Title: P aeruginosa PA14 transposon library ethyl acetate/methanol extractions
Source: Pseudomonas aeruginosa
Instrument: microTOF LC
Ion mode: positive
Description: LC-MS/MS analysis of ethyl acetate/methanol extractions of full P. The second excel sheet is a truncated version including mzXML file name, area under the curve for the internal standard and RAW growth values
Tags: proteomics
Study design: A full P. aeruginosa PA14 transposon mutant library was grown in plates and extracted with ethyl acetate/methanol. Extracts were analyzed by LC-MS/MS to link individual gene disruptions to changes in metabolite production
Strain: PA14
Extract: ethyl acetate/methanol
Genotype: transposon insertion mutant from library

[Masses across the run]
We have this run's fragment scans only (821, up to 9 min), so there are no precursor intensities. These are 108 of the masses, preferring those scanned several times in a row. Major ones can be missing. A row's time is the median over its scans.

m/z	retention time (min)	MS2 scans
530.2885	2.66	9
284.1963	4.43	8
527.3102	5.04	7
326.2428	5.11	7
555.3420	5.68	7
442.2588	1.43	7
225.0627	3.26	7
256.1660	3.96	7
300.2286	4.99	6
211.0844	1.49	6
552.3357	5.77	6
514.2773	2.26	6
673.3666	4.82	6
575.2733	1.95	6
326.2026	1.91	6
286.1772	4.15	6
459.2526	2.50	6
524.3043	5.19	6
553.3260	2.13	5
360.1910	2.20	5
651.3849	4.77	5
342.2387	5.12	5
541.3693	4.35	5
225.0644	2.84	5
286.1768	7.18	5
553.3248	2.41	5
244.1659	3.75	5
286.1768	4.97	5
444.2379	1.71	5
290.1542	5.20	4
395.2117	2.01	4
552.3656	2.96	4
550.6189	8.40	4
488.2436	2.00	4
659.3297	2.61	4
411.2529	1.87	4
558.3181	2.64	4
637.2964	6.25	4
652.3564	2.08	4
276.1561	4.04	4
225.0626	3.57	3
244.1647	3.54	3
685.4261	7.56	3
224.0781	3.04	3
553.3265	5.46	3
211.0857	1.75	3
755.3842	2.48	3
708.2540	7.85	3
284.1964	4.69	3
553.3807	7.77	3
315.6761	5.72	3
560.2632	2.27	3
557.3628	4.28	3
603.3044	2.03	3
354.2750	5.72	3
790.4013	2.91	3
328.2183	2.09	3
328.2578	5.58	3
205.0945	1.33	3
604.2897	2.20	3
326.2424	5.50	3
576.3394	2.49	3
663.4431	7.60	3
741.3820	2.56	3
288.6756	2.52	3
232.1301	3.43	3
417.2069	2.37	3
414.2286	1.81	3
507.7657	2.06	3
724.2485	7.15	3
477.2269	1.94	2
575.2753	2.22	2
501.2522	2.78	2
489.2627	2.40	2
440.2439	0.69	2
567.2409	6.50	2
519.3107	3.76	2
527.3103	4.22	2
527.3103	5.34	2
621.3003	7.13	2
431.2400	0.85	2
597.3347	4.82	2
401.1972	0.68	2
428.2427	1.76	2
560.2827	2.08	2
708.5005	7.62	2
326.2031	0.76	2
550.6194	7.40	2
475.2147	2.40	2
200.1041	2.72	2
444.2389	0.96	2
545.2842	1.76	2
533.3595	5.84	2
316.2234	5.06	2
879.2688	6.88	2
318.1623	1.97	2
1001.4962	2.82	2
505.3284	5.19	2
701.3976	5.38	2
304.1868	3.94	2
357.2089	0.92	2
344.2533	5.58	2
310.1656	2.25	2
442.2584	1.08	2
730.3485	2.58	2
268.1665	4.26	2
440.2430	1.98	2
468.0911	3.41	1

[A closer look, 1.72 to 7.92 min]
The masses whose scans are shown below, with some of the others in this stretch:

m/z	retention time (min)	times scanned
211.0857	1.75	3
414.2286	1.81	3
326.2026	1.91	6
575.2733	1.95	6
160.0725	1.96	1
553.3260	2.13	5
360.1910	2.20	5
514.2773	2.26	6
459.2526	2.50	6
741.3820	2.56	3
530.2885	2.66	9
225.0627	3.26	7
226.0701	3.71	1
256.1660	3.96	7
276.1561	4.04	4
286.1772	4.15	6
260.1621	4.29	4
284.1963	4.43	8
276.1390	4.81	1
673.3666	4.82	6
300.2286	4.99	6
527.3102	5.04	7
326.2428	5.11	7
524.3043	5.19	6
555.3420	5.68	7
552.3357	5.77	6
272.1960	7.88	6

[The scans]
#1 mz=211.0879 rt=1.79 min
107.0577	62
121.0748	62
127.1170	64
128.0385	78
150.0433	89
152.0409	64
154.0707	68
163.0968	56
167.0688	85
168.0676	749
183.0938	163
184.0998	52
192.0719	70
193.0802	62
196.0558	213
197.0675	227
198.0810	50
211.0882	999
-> Ion C13H11N2O+, likely [M+H]+ of C13H10N2O; structure open. (p = 0.85).
Peak formulas, by exact mass: 183.0938 C12H11N2+ (loss of CO); 211.0882 precursor
Chance of each structure: 0.33 Pyocyanin, C[n+]1c2ccccc2nc2c([O-])cccc21 as [M+H]+; 0.06 C[n+]1c2ccccc2nc2cc(O)ccc21 as [M]+; 0.61 other

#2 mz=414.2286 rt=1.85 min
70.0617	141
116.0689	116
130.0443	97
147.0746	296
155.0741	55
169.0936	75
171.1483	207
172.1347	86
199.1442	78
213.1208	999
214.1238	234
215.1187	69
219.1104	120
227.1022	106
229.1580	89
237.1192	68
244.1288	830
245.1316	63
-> Tentative composition C24H32NO5+. Another ion of the same compound would help confirm this. Some main peaks are unassigned, so the spectrum may be mixed.

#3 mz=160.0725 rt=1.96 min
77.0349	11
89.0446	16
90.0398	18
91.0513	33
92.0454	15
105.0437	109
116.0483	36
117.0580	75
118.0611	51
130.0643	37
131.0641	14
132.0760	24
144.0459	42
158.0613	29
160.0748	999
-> Tentative composition C8H11NNaO+. A better scan would help confirm this.

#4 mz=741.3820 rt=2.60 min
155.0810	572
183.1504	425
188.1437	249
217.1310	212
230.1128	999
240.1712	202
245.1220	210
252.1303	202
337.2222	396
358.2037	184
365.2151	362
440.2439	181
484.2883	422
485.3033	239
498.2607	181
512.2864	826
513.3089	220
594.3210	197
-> Tentative composition C37H53N6O10+. Another ion of the same compound would help confirm this. (p = 0.63).
Peak formulas, by exact mass: 155.0810 C7H11N2O2+; 183.1504 C10H19N2O+; 188.1437 C13H18N+; 230.1128 C9H16N3O4+; 240.1712 C12H22N3O2+; 252.1303 C7H18N5O5+

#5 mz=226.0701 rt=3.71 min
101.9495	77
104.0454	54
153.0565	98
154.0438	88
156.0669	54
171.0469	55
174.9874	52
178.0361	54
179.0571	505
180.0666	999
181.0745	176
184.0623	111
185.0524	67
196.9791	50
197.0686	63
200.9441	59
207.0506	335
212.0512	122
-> Tentative composition C10H12NO5+. (p = 0.50).
Peak formulas, by exact mass: 153.0565 C8H9O3+ (loss of C2H3NO2); 156.0669 C7H10NO3+ (loss of C3H2O2); 180.0666 C9H10NO3+ (loss of CH2O2); 184.0623 C8H10NO4+ (loss of C2H2O)

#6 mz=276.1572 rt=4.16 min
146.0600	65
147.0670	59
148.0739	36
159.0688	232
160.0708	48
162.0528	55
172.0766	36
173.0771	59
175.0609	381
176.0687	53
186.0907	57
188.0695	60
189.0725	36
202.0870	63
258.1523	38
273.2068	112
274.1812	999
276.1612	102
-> Ion C16H22NO3+, likely [M+H]+ of C16H21NO3; structure open. Some main peaks are unassigned, so the spectrum may be mixed.

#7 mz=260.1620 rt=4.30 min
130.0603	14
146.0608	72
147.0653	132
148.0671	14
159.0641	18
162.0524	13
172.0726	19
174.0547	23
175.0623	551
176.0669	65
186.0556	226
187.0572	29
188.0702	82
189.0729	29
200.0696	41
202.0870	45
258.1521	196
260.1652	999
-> Ion C16H22NO2+, likely [M+H]+ of C16H21NO2; structure open. (p = 0.79).
Peak formulas, by exact mass: 146.0608 C9H8NO+; 174.0547 C10H8NO2+ (loss of C6H14); 188.0702 C11H10NO2+ (loss of C5H12); 202.0870 C12H12NO2+ (loss of C4H10); 260.1652 precursor
Chance of each structure for C16H21NO2 [M+H]+: 0.18 2-heptyl-3-hydroxy-4(1H)-Quinolone, CCCCCCCc1nc2ccccc2c(O)c1O; 0.82 other

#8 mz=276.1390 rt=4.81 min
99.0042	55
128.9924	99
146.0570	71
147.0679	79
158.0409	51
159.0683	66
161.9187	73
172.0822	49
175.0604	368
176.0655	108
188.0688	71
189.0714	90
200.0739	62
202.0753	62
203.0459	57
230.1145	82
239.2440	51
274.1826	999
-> Reads as calcium adduct ion (CaC12H27NOCl+). (p = 0.61)

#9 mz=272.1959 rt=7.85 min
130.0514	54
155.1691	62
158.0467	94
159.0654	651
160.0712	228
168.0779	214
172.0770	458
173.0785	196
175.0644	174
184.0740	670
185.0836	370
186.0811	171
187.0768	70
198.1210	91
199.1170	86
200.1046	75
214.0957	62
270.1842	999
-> Reads as magnesium adduct ion (MgC13H27N3Na+). A better scan would help confirm this. (p = 0.51)

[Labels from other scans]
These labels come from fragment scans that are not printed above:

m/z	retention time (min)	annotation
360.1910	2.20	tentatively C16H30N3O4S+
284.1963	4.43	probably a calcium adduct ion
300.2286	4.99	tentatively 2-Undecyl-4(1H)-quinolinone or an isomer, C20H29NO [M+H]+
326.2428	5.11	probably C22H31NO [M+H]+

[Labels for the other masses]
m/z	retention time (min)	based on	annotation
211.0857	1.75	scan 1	probably C13H10N2O [M+H]+
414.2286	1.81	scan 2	tentatively C24H32NO5+ (the spectrum may be mixed)
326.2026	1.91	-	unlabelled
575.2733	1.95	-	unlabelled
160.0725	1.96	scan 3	tentatively C8H11NNaO+
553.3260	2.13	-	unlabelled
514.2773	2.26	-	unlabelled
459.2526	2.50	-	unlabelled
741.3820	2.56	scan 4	tentatively C37H53N6O10+
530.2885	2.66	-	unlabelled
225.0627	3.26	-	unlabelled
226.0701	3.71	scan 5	tentatively C10H12NO5+
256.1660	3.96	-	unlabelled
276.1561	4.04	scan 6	probably C16H21NO3 [M+H]+ (the spectrum may be mixed)
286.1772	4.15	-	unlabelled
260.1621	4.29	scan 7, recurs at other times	probably C16H21NO2 [M+H]+ (perhaps background, or a peak's tail)
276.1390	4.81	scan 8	probably a calcium adduct ion
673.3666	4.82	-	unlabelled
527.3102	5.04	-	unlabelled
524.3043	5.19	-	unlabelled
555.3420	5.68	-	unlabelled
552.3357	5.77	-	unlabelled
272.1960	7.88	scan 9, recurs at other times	probably a magnesium adduct ion (perhaps background, or a peak's tail)